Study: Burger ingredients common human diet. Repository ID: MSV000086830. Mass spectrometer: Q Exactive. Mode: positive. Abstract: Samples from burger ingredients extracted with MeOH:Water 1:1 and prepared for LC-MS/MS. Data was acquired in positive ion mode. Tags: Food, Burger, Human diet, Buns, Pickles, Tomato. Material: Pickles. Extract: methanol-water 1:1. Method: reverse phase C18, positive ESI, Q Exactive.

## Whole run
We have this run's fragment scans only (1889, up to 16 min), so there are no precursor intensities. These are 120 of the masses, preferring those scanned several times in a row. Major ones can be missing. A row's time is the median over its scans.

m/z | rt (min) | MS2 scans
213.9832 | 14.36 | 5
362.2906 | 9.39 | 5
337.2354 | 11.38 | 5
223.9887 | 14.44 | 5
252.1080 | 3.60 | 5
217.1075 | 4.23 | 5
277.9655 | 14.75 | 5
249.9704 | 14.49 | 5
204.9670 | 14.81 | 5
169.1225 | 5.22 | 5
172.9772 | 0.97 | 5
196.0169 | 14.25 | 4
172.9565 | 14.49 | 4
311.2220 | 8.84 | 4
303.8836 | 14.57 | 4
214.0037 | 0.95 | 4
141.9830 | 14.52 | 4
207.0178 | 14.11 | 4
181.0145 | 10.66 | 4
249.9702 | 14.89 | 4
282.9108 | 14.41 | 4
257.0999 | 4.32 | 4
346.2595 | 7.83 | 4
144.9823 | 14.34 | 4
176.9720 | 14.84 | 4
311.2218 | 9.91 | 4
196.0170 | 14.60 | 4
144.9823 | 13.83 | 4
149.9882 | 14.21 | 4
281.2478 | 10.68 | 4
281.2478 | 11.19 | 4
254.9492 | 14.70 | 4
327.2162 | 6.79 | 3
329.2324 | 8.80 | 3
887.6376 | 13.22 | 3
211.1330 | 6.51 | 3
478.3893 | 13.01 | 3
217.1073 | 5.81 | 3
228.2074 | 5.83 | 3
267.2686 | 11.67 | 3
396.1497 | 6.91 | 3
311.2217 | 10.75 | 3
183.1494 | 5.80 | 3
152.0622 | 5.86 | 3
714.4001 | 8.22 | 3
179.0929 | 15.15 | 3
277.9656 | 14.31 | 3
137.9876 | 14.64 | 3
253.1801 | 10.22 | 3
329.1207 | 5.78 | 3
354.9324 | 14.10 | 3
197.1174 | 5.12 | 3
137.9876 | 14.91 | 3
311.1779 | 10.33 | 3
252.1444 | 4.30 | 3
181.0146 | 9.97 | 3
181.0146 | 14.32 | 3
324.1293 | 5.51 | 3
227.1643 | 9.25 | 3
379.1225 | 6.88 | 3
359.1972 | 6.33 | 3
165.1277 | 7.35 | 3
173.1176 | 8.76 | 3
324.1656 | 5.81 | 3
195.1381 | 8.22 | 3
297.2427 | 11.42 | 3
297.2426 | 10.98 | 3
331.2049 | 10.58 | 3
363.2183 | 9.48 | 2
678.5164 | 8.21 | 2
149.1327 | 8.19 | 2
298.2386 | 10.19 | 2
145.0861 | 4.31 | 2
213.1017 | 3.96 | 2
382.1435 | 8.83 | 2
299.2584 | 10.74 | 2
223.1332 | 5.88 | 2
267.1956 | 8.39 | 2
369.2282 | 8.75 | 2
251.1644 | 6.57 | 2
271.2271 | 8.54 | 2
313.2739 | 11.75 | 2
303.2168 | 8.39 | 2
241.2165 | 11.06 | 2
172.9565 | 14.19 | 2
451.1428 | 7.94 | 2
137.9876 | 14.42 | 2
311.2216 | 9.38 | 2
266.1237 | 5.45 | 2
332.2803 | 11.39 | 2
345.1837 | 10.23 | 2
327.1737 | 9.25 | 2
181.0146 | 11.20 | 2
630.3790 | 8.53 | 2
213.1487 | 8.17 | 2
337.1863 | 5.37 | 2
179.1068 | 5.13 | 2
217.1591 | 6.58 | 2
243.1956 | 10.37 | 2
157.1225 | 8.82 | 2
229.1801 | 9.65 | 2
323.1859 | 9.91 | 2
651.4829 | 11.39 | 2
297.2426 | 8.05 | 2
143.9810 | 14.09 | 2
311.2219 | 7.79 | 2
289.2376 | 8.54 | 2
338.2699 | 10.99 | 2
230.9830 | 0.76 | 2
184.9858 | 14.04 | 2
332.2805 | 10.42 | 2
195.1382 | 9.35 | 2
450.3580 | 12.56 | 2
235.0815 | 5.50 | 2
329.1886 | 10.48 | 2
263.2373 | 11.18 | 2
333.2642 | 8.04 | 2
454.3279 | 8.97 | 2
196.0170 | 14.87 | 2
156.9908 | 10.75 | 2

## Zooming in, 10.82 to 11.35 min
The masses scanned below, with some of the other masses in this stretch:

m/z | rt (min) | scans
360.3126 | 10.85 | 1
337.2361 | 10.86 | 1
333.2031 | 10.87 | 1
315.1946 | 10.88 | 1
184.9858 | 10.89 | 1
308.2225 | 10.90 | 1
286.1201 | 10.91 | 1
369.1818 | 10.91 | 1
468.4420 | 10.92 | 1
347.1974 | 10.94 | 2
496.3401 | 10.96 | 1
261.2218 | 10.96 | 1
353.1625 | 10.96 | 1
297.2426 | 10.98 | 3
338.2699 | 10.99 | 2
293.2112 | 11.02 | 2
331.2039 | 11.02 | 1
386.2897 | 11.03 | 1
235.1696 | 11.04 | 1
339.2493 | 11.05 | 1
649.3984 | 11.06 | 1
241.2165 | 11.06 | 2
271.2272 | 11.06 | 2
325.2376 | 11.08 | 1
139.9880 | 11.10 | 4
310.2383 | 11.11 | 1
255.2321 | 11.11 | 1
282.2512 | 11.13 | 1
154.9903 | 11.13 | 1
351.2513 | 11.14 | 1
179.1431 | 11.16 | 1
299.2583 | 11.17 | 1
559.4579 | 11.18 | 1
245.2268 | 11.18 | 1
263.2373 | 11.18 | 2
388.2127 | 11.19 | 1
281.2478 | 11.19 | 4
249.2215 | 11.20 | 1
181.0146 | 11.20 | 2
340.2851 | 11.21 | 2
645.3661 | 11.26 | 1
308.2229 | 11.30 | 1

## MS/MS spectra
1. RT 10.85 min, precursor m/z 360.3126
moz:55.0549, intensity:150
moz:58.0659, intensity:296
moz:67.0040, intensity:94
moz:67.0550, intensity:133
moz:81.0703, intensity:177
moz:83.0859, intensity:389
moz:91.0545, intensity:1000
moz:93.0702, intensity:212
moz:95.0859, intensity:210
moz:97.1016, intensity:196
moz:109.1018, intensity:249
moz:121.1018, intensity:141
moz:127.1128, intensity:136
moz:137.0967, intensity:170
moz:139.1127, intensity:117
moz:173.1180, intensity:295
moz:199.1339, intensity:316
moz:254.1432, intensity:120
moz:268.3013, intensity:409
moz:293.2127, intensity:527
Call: Fragments with one fitting formula: 173.1180 C9H17O3+, 137.0967 C9H13O+, 109.1018 C8H13+, 97.1016 C7H13+, 95.0859 C7H11+, 93.0702 C7H9+, 91.0545 C7H7+, 83.0859 C6H11+, 81.0703 C6H9+. Possible markers: 91.0545 (benzyl or tropylium). Formula: undetermined. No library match.

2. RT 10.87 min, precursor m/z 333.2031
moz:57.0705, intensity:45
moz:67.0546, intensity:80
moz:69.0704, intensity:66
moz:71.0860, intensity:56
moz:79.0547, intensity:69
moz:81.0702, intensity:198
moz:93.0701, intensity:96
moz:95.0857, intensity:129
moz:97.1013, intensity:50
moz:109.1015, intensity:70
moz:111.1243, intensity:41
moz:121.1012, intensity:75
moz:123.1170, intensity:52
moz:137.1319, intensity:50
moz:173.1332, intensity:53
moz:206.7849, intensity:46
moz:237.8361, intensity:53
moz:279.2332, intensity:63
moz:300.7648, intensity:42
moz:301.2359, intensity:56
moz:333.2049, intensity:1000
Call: Tentative composition C18H30NaO4+. Another ion of the same compound would help confirm this.
Peak assignments: 57.0705 C4H9+; 67.0546 C5H7+; 69.0704 C5H9+; 71.0860 C5H11+; 79.0547 C6H7+; 81.0702 C6H9+; 93.0701 C7H9+; 95.0857 C7H11+; 97.1013 C7H13+; 109.1015 C8H13+; 123.1170 C9H15+; 137.1319 C10H17+; 173.1332 C13H17+; 333.2049 C18H30NaO4+ (precursor)

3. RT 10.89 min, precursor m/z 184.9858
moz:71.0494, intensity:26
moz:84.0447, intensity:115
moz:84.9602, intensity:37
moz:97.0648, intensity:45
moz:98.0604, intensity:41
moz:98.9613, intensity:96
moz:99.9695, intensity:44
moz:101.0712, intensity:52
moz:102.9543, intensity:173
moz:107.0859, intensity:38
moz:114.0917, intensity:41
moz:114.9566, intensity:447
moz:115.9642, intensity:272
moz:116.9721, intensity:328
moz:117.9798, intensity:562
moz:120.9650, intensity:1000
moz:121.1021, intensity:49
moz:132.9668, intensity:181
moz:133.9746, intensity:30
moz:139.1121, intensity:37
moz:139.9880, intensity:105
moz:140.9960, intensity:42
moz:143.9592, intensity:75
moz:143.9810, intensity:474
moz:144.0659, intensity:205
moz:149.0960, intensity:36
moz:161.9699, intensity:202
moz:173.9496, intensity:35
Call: Likely inorganic or metal-containing ion.

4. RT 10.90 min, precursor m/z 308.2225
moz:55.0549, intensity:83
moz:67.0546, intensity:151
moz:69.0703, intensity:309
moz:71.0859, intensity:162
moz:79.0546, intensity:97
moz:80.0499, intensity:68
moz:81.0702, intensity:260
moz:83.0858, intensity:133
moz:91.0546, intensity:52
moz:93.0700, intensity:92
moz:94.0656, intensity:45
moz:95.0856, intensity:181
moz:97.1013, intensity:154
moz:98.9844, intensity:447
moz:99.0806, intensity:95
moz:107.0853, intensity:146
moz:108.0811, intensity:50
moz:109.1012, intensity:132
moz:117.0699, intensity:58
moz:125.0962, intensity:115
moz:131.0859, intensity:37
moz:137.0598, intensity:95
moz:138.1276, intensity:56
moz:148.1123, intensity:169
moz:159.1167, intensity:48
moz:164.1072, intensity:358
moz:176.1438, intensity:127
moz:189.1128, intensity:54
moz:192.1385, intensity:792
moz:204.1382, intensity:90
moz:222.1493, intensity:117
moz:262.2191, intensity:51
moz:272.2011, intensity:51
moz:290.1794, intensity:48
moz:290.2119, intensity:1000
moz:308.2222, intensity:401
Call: Likely formula C18H29NO3 ([M+H]+, ion C18H30NO3+).
Peak assignments: 55.0549 C4H7+; 67.0546 C5H7+; 69.0703 C5H9+; 71.0859 C5H11+; 79.0546 C6H7+; 80.0499 C5H6N+; 81.0702 C6H9+; 83.0858 C6H11+; 91.0546 C7H7+; 93.0700 C7H9+; 94.0656 C6H8N+; 95.0856 C7H11+; 97.1013 C7H13+; 99.0806 C6H11O+; 107.0853 C8H11+; 108.0811 C7H10N+; 109.1012 C8H13+; 117.0699 C9H9+; 125.0962 C8H13O+; 137.0598 C8H9O2+; 138.1276 C9H16N+; 148.1123 C10H14N+; 159.1167 C12H15+; 164.1072 C10H14NO+; 176.1438 C12H18N+; 192.1385 C12H18NO+; 204.1382 C13H18NO+; 222.1493 C13H20NO2+; 272.2011 C18H26NO+; 290.2119 C18H28NO2+; 308.2222 C18H30NO3+ (precursor)

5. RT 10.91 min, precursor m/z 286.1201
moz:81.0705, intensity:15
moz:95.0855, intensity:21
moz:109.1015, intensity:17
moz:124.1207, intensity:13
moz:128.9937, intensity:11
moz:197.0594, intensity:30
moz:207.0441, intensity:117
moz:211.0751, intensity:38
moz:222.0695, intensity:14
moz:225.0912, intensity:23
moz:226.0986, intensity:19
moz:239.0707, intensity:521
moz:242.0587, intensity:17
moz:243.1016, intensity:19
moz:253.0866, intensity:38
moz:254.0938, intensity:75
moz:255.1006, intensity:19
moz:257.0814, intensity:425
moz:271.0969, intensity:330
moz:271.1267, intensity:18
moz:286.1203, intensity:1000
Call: Mass differences fit CH4O to 254.0938. Ranked ion formulas (unconfirmed): C13H21NO4P+, score 0.33. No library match.

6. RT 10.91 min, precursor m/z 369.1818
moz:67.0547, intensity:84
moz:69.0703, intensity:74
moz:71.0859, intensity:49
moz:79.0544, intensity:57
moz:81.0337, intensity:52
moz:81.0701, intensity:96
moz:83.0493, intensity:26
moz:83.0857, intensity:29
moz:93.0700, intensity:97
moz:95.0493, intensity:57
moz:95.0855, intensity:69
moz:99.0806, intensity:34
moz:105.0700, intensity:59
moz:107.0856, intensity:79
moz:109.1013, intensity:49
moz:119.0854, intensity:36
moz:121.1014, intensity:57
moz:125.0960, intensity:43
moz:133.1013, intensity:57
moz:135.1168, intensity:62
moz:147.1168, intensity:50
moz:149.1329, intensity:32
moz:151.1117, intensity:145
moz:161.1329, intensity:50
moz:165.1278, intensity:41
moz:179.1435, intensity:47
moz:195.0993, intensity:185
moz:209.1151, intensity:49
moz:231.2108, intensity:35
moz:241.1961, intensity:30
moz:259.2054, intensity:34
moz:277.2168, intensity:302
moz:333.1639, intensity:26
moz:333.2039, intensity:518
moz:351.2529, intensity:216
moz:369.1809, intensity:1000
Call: Fragments with one fitting formula: 165.1278 C11H17O+, 161.1329 C12H17+, 151.1117 C10H15O+, 149.1329 C11H17+, 147.1168 C11H15+, 135.1168 C10H15+, 133.1013 C10H13+, 125.0960 C8H13O+, 119.0854 C9H11+, 109.1013 C8H13+, 107.0856 C8H11+, 105.0700 C8H9+, 99.0806 C6H11O+, 95.0855 C7H11+, 95.0493 C6H7O+, 93.0700 C7H9+, 83.0857 C6H11+, 81.0701 C6H9+, 81.0337 C5H5O+, 79.0544 C6H7+, 71.0859 C5H11+, 69.0703 C5H9+, 67.0547 C5H7+. Formula: undetermined. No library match.

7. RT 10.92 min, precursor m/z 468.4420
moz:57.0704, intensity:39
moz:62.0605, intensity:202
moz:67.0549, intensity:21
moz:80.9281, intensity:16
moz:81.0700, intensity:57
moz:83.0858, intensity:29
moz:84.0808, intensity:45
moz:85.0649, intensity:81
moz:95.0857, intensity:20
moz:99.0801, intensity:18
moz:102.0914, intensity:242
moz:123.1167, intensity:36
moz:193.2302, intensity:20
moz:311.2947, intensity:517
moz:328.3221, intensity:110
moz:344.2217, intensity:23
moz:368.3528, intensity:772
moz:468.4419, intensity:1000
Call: [M+H]+ of C29H57NO3; probably CCCCCCCCCCCCCCCCCC(=O)OCCN1C(C)(C)CC(O)CC1(C)C or a near isomer. Likely class: Fatty Acyls.
Peak assignments: 57.0704 C4H9+; 62.0605 C2H8NO+; 81.0700 C6H9+; 84.0808 C5H10N+; 85.0649 C5H9O+; 102.0914 C5H12NO+; 123.1167 C9H15+; 311.2947 C20H39O2+; 328.3221 C20H42NO2+; 368.3528 C23H46NO2+; 468.4419 C29H58NO3+ (precursor)

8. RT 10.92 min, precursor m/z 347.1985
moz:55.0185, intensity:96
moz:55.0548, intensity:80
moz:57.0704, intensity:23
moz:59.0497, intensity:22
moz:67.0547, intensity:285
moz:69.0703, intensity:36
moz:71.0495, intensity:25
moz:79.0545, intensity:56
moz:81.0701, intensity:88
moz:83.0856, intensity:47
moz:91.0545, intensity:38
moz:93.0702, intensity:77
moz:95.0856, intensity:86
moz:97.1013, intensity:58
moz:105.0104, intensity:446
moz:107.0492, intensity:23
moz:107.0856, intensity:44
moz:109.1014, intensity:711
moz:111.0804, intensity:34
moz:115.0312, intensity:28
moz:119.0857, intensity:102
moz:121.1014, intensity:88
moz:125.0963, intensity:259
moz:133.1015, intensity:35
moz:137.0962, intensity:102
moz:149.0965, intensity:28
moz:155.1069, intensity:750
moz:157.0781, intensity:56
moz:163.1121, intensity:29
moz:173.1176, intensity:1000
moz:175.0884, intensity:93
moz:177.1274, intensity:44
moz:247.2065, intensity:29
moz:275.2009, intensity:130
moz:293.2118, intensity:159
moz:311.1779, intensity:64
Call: Fragments with one fitting formula: 173.1176 C9H17O3+, 155.1069 C9H15O2+, 137.0962 C9H13O+, 125.0963 C8H13O+, 119.0857 C9H11+, 109.1014 C8H13+, 97.1013 C7H13+, 95.0856 C7H11+, 93.0702 C7H9+, 81.0701 C6H9+, 79.0545 C6H7+, 67.0547 C5H7+, 55.0548 C4H7+, 55.0185 C3H3O+. Ranked ion formulas (unconfirmed): C17H32O5P+, score 0.21; C19H32KO3+, score 0.09. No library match.

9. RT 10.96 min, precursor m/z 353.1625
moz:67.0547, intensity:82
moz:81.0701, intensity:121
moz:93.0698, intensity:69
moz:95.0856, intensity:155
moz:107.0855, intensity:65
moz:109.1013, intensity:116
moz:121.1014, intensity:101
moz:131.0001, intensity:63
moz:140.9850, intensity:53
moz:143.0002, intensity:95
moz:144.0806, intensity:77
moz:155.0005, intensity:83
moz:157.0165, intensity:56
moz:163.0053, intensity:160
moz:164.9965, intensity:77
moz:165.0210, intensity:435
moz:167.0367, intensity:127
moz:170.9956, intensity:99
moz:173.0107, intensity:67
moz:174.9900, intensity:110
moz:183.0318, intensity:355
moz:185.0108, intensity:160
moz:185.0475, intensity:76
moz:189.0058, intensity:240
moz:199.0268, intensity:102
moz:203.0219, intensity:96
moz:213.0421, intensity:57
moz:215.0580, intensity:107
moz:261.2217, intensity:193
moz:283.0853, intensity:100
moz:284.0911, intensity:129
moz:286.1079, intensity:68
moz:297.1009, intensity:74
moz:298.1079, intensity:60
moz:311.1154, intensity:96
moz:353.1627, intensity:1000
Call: Likely metal adduct ion.

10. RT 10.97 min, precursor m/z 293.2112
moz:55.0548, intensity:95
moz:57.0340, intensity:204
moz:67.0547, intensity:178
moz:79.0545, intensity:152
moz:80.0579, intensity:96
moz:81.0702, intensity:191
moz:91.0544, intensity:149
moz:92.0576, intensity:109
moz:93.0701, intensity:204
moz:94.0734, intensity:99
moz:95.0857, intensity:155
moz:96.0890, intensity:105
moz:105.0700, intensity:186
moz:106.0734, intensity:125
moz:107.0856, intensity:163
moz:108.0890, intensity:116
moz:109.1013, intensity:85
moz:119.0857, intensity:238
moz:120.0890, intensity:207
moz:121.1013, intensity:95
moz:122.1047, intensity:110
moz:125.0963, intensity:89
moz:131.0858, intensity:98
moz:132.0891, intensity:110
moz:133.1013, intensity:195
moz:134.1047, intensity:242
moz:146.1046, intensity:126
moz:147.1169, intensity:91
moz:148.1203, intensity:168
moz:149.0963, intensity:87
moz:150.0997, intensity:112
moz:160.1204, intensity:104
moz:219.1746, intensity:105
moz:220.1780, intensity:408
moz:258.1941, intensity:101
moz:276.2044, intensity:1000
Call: Tentative composition C18H29O3+. Some main peaks are unassigned, so the spectrum may be mixed.

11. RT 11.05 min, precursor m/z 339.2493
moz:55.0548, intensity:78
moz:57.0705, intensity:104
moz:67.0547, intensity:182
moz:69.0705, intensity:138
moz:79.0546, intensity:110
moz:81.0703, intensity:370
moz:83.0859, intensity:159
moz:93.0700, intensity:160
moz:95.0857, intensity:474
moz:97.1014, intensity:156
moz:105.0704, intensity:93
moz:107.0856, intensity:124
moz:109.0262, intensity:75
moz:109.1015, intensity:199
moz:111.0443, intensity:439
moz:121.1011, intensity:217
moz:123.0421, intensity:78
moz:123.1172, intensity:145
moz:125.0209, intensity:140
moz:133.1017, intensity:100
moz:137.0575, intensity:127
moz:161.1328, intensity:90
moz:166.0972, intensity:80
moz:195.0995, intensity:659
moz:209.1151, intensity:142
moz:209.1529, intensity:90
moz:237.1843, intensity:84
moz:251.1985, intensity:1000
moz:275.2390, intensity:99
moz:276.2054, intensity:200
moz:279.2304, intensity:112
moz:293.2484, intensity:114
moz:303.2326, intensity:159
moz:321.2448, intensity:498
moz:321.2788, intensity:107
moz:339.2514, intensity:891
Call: Fragments with one fitting formula: 166.0972 C8H12N3O+, 133.1017 C10H13+, 123.1172 C9H15+, 111.0443 C6H7O2+, 109.1015 C8H13+, 107.0856 C8H11+, 105.0704 C8H9+, 97.1014 C7H13+, 95.0857 C7H11+, 93.0700 C7H9+, 83.0859 C6H11+, 81.0703 C6H9+, 79.0546 C6H7+, 69.0705 C5H9+, 67.0547 C5H7+, 57.0705 C4H9+, 55.0548 C4H7+. Formula: undetermined. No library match.

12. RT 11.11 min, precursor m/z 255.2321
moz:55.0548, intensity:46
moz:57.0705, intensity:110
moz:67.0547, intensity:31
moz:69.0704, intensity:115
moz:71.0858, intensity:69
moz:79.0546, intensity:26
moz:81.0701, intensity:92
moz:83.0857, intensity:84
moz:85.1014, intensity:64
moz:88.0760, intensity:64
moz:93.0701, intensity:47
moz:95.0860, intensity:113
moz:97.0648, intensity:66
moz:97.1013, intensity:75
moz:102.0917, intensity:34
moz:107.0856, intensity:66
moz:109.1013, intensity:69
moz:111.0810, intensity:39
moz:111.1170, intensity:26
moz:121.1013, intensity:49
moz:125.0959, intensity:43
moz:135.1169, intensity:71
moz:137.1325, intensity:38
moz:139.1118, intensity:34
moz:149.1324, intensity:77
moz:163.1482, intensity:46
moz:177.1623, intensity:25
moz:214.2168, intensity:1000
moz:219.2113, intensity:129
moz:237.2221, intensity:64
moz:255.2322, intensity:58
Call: The ion is C16H31O2+. Some main peaks are unassigned, so the spectrum may be mixed.

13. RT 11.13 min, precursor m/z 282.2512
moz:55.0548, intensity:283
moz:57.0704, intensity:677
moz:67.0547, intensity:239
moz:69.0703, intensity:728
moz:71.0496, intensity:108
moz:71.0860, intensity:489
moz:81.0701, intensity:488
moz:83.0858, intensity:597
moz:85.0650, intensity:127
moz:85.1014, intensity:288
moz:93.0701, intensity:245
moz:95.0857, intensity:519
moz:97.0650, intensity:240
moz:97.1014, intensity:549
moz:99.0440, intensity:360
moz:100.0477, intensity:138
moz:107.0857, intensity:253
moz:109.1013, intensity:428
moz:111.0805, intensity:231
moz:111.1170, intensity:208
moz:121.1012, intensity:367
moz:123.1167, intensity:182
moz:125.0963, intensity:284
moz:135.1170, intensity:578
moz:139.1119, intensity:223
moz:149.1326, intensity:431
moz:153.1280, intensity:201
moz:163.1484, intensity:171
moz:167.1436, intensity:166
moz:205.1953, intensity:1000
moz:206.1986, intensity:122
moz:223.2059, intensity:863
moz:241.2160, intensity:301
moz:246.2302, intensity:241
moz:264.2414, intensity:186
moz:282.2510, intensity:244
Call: Tentative composition C18H33O2+. The selected precursor is its M+1 isotope peak.

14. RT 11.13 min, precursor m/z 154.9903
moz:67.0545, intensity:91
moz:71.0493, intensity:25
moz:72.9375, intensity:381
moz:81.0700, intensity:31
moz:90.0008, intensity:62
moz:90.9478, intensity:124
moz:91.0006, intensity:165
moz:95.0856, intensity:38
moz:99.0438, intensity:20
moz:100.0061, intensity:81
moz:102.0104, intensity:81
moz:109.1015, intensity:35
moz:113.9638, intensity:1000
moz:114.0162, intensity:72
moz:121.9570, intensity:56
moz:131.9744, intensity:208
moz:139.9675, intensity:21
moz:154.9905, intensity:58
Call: Reads as iron adduct ion (FeC4H7N2O+).

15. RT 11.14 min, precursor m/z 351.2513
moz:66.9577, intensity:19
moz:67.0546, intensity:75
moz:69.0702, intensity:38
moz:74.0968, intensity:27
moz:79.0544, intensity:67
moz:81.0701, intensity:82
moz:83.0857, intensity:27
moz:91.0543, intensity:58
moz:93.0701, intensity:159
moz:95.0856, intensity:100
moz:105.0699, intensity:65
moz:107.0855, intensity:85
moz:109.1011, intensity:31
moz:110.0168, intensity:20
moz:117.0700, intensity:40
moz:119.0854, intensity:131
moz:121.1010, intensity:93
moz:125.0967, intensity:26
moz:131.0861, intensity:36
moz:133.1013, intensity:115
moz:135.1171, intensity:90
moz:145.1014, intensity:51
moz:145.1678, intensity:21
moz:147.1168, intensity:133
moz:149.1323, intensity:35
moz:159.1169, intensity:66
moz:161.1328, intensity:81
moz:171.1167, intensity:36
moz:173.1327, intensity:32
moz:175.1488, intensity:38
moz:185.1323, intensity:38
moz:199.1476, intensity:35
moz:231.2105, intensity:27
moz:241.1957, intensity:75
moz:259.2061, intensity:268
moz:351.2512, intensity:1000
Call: Fragments with one fitting formula: 173.1327 C13H17+, 159.1169 C12H15+, 149.1323 C11H17+, 147.1168 C11H15+, 145.1014 C11H13+, 135.1171 C10H15+, 133.1013 C10H13+, 131.0861 C10H11+, 125.0967 C8H13O+, 119.0854 C9H11+, 117.0700 C9H9+, 109.1011 C8H13+, 107.0855 C8H11+, 105.0699 C8H9+, 95.0856 C7H11+, 93.0701 C7H9+, 91.0543 C7H7+, 83.0857 C6H11+, 81.0701 C6H9+, 79.0544 C6H7+, 74.0968 C4H12N+, 69.0702 C5H9+, 67.0546 C5H7+. Possible markers: 91.0543 (benzyl or tropylium). Formula: undetermined. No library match.

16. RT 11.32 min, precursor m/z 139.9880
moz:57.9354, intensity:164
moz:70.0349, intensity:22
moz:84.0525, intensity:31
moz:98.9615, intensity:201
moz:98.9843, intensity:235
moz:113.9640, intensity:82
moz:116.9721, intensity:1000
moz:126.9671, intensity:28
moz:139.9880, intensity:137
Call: Likely inorganic or metal-containing ion.

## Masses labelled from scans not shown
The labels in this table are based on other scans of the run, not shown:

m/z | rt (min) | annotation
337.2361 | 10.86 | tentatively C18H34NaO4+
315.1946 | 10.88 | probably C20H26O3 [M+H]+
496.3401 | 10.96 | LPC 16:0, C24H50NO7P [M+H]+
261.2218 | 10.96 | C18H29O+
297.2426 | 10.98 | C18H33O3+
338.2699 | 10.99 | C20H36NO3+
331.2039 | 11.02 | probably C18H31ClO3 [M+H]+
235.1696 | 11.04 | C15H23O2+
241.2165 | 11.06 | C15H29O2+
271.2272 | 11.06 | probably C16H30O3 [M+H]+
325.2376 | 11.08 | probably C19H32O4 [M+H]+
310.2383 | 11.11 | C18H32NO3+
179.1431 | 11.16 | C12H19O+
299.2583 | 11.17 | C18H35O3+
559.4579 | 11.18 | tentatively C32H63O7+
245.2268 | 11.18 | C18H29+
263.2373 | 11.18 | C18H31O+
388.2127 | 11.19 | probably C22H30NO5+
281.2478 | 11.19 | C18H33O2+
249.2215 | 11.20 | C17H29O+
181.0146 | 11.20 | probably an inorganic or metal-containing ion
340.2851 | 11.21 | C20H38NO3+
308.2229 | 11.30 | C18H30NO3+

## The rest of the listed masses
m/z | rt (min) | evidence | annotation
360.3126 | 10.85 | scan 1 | unassigned
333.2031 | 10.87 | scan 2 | tentatively C18H30NaO4+
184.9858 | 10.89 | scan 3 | probably an inorganic or metal-containing ion
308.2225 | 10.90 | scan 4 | probably C18H29NO3 [M+H]+
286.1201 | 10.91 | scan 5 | unassigned
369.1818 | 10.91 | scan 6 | unassigned
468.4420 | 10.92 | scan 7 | likely CCCCCCCCCCCCCCCCCC(=O)OCCN1C(C)(C)CC(O)CC1(C)C or an isomer, C29H57NO3 [M+H]+, usually a lab contaminant
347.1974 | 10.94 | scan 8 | unassigned
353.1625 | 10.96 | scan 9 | probably a metal adduct ion
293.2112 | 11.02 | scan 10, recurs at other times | tentatively C18H29O3+ (the spectrum may be mixed) (perhaps background, or a peak's tail)
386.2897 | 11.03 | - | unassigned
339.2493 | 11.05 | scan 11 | unassigned
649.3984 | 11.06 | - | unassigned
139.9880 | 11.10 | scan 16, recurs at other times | probably an inorganic or metal-containing ion (perhaps background, or a peak's tail)
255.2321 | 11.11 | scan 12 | probably C16H31O2+ (the spectrum may be mixed)
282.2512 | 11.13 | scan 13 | perhaps an isotope peak of C18H33O2+
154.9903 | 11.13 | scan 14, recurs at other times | probably an iron adduct ion (perhaps background, or a peak's tail)
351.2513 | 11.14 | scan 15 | unassigned
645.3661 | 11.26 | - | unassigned